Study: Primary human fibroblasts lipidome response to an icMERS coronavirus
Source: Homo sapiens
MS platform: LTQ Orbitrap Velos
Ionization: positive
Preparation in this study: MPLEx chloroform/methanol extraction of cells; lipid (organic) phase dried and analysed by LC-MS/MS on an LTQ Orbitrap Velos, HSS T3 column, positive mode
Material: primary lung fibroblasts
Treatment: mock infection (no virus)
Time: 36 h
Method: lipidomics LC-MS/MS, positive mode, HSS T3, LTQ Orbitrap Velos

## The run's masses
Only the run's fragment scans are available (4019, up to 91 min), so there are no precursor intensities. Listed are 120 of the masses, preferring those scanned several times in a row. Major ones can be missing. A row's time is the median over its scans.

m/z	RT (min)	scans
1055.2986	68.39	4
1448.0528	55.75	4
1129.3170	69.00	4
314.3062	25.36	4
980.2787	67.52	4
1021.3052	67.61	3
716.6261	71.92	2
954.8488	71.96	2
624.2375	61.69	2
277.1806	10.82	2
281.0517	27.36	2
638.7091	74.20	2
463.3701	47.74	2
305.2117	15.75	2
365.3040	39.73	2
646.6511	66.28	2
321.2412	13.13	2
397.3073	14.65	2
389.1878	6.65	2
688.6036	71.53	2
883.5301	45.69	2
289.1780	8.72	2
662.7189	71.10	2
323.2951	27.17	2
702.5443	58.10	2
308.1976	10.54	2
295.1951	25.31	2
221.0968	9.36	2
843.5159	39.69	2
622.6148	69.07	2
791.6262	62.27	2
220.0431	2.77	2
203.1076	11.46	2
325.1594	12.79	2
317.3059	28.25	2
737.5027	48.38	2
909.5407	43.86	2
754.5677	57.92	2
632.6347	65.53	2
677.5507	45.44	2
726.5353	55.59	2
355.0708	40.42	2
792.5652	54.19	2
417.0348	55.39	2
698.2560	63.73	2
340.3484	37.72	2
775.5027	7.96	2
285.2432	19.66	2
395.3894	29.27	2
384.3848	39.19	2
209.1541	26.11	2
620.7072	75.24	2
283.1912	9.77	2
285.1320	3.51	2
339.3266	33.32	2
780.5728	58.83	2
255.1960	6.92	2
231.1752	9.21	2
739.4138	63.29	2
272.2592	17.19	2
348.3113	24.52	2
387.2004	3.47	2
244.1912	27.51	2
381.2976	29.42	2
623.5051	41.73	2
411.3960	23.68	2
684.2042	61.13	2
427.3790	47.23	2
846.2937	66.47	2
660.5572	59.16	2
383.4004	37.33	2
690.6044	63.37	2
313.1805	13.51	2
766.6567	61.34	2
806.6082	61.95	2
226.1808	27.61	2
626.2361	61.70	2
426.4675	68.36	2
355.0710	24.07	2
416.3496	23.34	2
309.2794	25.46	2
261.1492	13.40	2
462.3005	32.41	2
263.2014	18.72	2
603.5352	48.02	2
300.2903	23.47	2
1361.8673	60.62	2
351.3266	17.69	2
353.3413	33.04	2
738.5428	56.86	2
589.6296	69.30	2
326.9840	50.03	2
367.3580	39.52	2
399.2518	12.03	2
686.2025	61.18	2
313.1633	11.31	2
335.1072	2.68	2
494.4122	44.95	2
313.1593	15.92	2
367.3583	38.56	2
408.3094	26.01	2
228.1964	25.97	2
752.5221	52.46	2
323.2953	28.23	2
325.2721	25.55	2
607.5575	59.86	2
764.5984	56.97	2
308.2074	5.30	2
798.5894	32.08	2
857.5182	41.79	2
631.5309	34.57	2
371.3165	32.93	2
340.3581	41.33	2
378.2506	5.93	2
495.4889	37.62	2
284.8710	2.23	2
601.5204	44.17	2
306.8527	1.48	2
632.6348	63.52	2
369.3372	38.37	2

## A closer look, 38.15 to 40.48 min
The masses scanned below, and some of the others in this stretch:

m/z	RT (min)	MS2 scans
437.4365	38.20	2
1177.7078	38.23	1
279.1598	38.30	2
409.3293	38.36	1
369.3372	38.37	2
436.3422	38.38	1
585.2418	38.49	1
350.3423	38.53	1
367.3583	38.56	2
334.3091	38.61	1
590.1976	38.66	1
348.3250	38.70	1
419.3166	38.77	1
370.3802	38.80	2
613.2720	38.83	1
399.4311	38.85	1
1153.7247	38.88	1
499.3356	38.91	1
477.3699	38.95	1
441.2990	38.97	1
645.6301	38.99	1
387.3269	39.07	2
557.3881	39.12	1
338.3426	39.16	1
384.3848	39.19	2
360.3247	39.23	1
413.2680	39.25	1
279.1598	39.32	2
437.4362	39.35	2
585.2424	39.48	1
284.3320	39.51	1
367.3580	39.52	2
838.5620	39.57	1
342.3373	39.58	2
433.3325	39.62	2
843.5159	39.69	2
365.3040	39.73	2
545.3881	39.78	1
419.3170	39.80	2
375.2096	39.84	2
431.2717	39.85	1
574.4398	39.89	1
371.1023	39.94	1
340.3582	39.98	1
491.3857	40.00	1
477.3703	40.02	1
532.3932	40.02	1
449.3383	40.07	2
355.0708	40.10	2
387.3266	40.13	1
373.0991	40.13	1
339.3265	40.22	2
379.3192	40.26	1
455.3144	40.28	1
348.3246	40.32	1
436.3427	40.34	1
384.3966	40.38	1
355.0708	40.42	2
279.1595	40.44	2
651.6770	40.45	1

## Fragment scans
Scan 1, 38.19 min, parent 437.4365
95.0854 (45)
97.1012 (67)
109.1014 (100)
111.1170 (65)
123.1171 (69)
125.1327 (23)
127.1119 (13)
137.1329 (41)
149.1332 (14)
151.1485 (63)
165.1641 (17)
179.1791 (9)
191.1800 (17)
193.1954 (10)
Likely formula C29H56O2 ([M+H]+, ion C29H57O2+). Estimated probability 0.86.
Assigned peaks:
  95.0854 C7H11+
  97.1012 C7H13+
  109.1014 C8H13+
  111.1170 C8H15+
  123.1171 C9H15+
  125.1327 C9H17+
  127.1119 C8H15O+
  137.1329 C10H17+
  149.1332 C11H17+
  151.1485 C11H19+
  165.1641 C12H21+
  179.1791 C13H23+
  191.1800 C14H23+
  193.1954 C14H25+

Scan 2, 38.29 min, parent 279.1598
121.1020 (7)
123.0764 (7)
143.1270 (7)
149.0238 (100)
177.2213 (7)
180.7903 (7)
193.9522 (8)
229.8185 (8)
Tentatively Dibutyl phthalate, CCCCOC(=O)c1ccccc1C(=O)OCCCC or a related isomer (C16H22O4, [M+H]+). Estimated probability 0.56. Class: Benzene and substituted derivatives.
Possible structures for C16H22O4 [M+H]+ (probability):
  Dibutyl phthalate, CCCCOC(=O)c1ccccc1C(=O)OCCCC: 35%
  Diisobutyl phthalate, CC(C)COC(=O)c1ccccc1C(=O)OCC(C)C: 7%
  Octyl hydrogen phthalate, CCCCCCCCOC(=O)c1ccccc1C(=O)O: 4%
  other: 54%
Assigned peaks:
  121.1020 C9H13+
  149.0238 C8H5O3+

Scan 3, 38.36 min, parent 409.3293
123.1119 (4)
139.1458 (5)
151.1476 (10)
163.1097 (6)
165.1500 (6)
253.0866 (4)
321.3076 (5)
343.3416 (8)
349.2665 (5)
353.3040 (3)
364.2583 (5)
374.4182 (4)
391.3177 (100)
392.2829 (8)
Ranked ion formulas (unconfirmed): C23H46NaO4+, score 0.37. Precursor loses H2O to 391.3177.

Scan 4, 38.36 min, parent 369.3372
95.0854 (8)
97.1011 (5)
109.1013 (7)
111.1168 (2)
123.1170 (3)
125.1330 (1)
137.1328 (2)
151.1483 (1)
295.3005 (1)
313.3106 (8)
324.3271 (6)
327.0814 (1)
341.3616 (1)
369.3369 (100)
The ion is C23H45O3+. Estimated probability 0.96.
Assigned peaks:
  95.0854 C7H11+
  97.1011 C7H13+
  109.1013 C8H13+
  111.1168 C8H15+
  123.1170 C9H15+
  125.1330 C9H17+
  137.1328 C10H17+
  151.1483 C11H19+
  295.3005 C20H39O+ (C3H6O2 lost)
  313.3106 C20H41O2+ (C3H4O lost)
  369.3369 precursor

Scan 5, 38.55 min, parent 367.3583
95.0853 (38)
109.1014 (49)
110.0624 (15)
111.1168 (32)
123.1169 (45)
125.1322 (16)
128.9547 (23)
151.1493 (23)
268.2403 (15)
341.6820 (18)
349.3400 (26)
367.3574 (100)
Likely formula C24H46O2 ([M+H]+, ion C24H47O2+). Estimated probability 0.91.
Assigned peaks:
  95.0853 C7H11+
  109.1014 C8H13+
  111.1168 C8H15+
  123.1169 C9H15+
  125.1322 C9H17+
  151.1493 C11H19+
  367.3574 precursor

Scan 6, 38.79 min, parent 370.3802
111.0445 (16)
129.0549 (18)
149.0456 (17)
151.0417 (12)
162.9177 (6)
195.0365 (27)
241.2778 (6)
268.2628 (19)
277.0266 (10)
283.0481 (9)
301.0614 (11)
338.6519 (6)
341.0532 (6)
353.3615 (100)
Low-mass fragments fit 129.0549 C6H9O3+, 111.0445 C6H7O2+.

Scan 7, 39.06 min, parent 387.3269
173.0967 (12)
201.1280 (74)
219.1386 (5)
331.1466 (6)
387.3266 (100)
Tentative composition C26H43O2+. Estimated probability 0.64.
Assigned peaks:
  173.0967 C12H13O+
  201.1280 C14H17O+
  219.1386 C14H19O2+
  387.3266 precursor

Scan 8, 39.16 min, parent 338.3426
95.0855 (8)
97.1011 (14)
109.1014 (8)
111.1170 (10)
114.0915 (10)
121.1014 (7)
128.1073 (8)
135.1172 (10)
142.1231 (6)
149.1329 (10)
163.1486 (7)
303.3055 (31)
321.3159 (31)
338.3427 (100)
C22H43NO, seen as [M+H]+: FA 22:1 amide. Class: fatty acid amide.
Assigned peaks:
  97.1011 C7H13+
  109.1014 C8H13+
  111.1170 C8H15+
  114.0915 C6H12NO+
  121.1014 C9H13+
  128.1073 C7H14NO+
  135.1172 C10H15+
  142.1231 C8H16NO+
  149.1329 C11H17+
  163.1486 C12H19+
  303.3055 C22H39+ (H2O + NH3 lost)
  321.3159 C22H41O+ (NH3 lost)
  338.3427 precursor

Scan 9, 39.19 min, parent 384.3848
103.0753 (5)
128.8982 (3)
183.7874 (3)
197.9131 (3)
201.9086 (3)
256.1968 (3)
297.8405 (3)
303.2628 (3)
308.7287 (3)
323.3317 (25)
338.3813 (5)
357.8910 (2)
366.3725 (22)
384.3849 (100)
Tentative composition C24H50NO2+. A better scan would help confirm this. Estimated probability 0.84.
Assigned peaks:
  103.0753 C5H11O2+
  323.3317 C22H43O+ (C2H7NO lost)
  366.3725 C24H48NO+ (H2O lost)
  384.3849 precursor

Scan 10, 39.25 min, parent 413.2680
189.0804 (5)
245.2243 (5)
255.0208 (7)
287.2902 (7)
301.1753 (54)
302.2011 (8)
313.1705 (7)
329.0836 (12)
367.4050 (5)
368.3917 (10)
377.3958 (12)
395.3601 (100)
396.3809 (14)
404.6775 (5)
Tentative composition C24H38NaO4+. A better scan would help confirm this. Some main peaks are unassigned, so the spectrum may be mixed.

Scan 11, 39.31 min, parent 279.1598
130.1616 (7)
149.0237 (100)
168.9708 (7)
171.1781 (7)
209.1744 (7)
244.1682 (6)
Likely formula C16H22O4 ([M+H]+, ion C16H23O4+). Estimated probability 0.96. Class: Benzene and substituted derivatives.
Possible structures for C16H22O4 [M+H]+ (probability):
  Dibutyl phthalate, CCCCOC(=O)c1ccccc1C(=O)OCCCC: 35%
  Diisobutyl phthalate, CC(C)COC(=O)c1ccccc1C(=O)OCC(C)C: 7%
  Octyl hydrogen phthalate, CCCCCCCCOC(=O)c1ccccc1C(=O)O: 6%
  MEHP, CCCCC(CC)COC(=O)c1ccccc1C(=O)O: 5%
  other: 47%
Assigned peaks:
  149.0237 C8H5O3+

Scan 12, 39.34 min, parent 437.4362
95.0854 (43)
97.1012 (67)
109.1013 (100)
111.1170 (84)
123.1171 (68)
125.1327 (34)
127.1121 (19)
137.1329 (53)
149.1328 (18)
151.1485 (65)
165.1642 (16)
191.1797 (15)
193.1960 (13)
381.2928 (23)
Likely formula C29H56O2 ([M+H]+, ion C29H57O2+). Estimated probability 0.86.
Assigned peaks:
  95.0854 C7H11+
  97.1012 C7H13+
  109.1013 C8H13+
  111.1170 C8H15+
  123.1171 C9H15+
  125.1327 C9H17+
  127.1121 C8H15O+
  137.1329 C10H17+
  149.1328 C11H17+
  151.1485 C11H19+
  165.1642 C12H21+
  191.1797 C14H23+
  193.1960 C14H25+

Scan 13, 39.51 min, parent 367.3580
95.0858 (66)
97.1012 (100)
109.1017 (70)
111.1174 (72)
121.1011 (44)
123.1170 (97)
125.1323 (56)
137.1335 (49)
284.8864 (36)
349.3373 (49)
Likely formula C24H46O2 ([M+H]+, ion C24H47O2+). Estimated probability 0.93. Class: Fatty Acyls.
Assigned peaks:
  95.0858 C7H11+
  97.1012 C7H13+
  109.1017 C8H13+
  111.1174 C8H15+
  121.1011 C9H13+
  123.1170 C9H15+
  125.1323 C9H17+
  137.1335 C10H17+

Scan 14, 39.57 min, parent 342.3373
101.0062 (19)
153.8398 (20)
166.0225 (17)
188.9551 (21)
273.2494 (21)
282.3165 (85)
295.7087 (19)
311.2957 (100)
Ranked ion formulas (unconfirmed): C21H44NO2+, score 0.63. If right, neutral C21H43NO2, [M+H]+. Under C21H44NO2+: assigned ions: 311.2957 C20H39O2+, 282.3165 C19H40N+. Precursor loses CH5N to 311.2957, C2H4O2 to 282.3165.

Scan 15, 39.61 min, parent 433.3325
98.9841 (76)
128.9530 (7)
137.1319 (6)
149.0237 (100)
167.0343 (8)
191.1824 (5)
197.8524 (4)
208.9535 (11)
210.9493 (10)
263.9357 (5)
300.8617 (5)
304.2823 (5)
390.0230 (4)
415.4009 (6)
Tentative composition C27H45O4+. Estimated probability 0.58.
Possible structures for C27H44O4 [M+H]+ (probability):
  2-O-decyl 1-O-nonyl benzene-1,2-dicarboxylate, CCCCCCCCCCOC(=O)c1ccccc1C(=O)OCCCCCCCCC: 16%
  other: 84%
Assigned peaks:
  137.1319 C10H17+
  149.0237 C8H5O3+
  167.0343 C8H7O4+

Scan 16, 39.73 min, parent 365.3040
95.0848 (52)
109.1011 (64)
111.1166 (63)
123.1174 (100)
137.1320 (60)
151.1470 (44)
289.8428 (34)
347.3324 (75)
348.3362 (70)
Tentative composition C23H41O3+. Estimated probability 0.69.
Assigned peaks:
  95.0848 C7H11+
  109.1011 C8H13+
  111.1166 C8H15+
  123.1174 C9H15+
  137.1320 C10H17+

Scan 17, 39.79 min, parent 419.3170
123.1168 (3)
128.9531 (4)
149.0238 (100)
Likely formula C26H42O4 ([M+H]+, ion C26H43O4+). Estimated probability 0.88. Class: Benzene and substituted derivatives.
Assigned peaks:
  149.0238 C8H5O3+

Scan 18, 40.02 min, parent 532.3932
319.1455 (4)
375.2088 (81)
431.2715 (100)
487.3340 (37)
Likely Irgafos 38, CCOP(Oc1c(C)cc(C(C)(C)C)cc1C(C)(C)C)Oc1c(C)cc(C(C)(C)C)cc1C(C)(C)C or a close isomer (C32H51O3P, [M+NH4]+). Estimated probability 0.81. Class: Benzene and substituted derivatives. A better scan would help confirm this.
Possible structures for C32H51O3P [M+NH4]+ (probability):
  Irgafos 38, CCOP(Oc1c(C)cc(C(C)(C)C)cc1C(C)(C)C)Oc1c(C)cc(C(C)(C)C)cc1C(C)(C)C: 44%
  bis(2,6-ditert-butyl-4-methylphenyl) ethyl phosphite, CCOP(Oc1c(C(C)(C)C)cc(C)cc1C(C)(C)C)Oc1c(C(C)(C)C)cc(C)cc1C(C)(C)C: 17%
  other: 39%
Assigned peaks:
  375.2088 C22H32O3P+
  431.2715 C26H40O3P+
  487.3340 C30H48O3P+ (C2H7N lost)

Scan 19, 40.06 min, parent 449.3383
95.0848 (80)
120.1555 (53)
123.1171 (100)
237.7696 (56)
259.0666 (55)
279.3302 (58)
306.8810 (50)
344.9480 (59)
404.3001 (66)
Tentative composition C26H45N2O4+.

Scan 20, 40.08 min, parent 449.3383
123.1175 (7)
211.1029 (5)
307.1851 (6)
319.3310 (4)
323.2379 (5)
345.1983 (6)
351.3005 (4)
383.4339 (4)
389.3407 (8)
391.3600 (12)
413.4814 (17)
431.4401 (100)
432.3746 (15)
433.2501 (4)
Tentative composition C26H45N2O4+. A better scan would help confirm this. Some main peaks are unassigned, so the spectrum may be mixed.

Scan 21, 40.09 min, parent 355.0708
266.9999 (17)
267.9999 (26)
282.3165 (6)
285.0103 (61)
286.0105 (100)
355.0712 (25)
Reads as siloxane background ion. A better scan would help confirm this. Estimated probability 0.93.

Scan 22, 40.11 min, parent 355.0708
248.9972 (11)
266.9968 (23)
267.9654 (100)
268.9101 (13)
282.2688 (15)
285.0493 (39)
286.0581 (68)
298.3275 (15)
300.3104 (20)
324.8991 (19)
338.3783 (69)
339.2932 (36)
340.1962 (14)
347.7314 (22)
Reads as siloxane background ion. A better scan would help confirm this. Estimated probability 0.93.

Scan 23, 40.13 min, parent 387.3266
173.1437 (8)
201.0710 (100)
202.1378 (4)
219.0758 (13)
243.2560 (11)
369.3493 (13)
Ranked ion formulas (unconfirmed): C26H43O2+, score 0.12.

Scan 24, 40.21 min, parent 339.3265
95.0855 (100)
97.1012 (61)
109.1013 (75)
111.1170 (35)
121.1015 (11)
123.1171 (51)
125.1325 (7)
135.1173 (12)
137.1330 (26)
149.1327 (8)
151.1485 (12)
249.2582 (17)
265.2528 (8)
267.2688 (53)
Likely formula C22H42O2 ([M+H]+, ion C22H43O2+). Estimated probability 0.70.
Assigned peaks:
  95.0855 C7H11+
  97.1012 C7H13+
  109.1013 C8H13+
  111.1170 C8H15+
  121.1015 C9H13+
  123.1171 C9H15+
  125.1325 C9H17+
  135.1173 C10H15+
  137.1330 C10H17+
  149.1327 C11H17+
  151.1485 C11H19+
  249.2582 C18H33+ (C4H10O2 lost)
  265.2528 C18H33O+ (C4H10O lost)
  267.2688 C18H35O+ (C4H8O lost)

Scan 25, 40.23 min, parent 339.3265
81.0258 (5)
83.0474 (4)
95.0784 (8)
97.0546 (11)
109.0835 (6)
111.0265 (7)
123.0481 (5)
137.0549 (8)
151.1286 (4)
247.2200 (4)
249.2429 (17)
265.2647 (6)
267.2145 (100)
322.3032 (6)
The ion is C22H43O2+. A better scan would help confirm this. Some main peaks are unassigned, so the spectrum may be mixed.

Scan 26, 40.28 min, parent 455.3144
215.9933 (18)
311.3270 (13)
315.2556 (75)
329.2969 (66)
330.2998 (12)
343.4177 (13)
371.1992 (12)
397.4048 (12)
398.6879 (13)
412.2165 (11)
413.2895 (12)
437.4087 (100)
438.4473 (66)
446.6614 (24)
Tentative composition C27H44NaO4+. A better scan would help confirm this.

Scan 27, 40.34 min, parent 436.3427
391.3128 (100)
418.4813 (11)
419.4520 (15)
Tentative composition C26H46NO4+. Some main peaks are unassigned, so the spectrum may be mixed.

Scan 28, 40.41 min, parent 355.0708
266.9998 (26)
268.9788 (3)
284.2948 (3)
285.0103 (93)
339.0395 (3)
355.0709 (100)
Reads as siloxane background ion. Estimated probability 0.95.

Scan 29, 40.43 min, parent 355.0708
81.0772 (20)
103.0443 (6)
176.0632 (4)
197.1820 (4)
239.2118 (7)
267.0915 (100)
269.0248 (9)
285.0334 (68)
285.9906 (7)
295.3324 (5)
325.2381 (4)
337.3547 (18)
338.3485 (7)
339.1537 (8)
Reads as siloxane background ion. A better scan would help confirm this. Estimated probability 0.93.

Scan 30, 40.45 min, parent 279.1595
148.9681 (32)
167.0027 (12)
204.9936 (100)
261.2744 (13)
Tentative composition C16H23O4+. Some main peaks are unassigned, so the spectrum may be mixed.

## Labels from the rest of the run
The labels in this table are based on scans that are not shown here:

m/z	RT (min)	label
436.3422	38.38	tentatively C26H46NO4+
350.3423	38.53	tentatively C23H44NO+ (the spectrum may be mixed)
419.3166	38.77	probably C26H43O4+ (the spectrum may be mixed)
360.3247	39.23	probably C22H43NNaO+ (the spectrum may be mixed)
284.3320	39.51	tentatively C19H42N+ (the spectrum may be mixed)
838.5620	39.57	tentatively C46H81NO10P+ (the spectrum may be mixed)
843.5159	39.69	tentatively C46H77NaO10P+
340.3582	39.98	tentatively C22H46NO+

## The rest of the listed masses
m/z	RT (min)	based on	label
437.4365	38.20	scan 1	probably C29H56O2 [M+H]+
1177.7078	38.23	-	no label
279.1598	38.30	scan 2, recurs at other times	tentatively Dibutyl phthalate or an isomer, C16H22O4 [M+H]+, usually a lab contaminant (perhaps background, or a peak's tail)
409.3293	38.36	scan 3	no label
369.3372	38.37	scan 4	C23H45O3+
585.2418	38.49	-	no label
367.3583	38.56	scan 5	probably C24H46O2 [M+H]+
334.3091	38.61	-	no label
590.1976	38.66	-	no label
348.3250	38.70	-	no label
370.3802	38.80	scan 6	no label
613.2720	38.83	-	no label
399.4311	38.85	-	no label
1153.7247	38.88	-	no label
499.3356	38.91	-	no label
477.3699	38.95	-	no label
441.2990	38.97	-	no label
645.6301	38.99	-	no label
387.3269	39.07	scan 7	tentatively C26H43O2+
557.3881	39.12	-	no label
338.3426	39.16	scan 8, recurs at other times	putatively FA 22:1 amide, C22H43NO [M+H]+, usually a lab contaminant (perhaps background, or a peak's tail)
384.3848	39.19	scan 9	tentatively C24H50NO2+
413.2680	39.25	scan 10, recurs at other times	tentatively C24H38NaO4+ (the spectrum may be mixed) (perhaps background, or a peak's tail)
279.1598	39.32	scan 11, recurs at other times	probably C16H22O4 [M+H]+ (perhaps background, or a peak's tail)
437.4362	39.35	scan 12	probably C29H56O2 [M+H]+
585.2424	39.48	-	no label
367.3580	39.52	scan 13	probably C24H46O2 [M+H]+
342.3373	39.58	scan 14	no label
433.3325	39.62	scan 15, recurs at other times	tentatively C27H45O4+ (perhaps background, or a peak's tail)
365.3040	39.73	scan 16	tentatively C23H41O3+
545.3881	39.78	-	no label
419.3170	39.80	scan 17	probably C26H42O4 [M+H]+
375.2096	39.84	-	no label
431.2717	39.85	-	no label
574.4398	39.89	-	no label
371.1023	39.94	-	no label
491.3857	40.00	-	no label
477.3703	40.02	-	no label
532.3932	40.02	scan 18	likely Irgafos 38 or an isomer, C32H51O3P [M+NH4]+, usually a lab contaminant
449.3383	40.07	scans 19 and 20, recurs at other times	tentatively C26H45N2O4+ (perhaps background, or a peak's tail)
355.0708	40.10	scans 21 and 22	probably a siloxane background ion
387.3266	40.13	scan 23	no label
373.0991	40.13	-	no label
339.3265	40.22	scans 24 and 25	probably C22H42O2 [M+H]+
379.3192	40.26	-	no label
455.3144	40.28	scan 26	tentatively C27H44NaO4+
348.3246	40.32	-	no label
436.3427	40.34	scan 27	tentatively C26H46NO4+ (the spectrum may be mixed)
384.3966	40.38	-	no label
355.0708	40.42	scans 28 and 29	probably a siloxane background ion
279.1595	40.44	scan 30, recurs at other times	tentatively C16H23O4+ (the spectrum may be mixed) (perhaps background, or a peak's tail)
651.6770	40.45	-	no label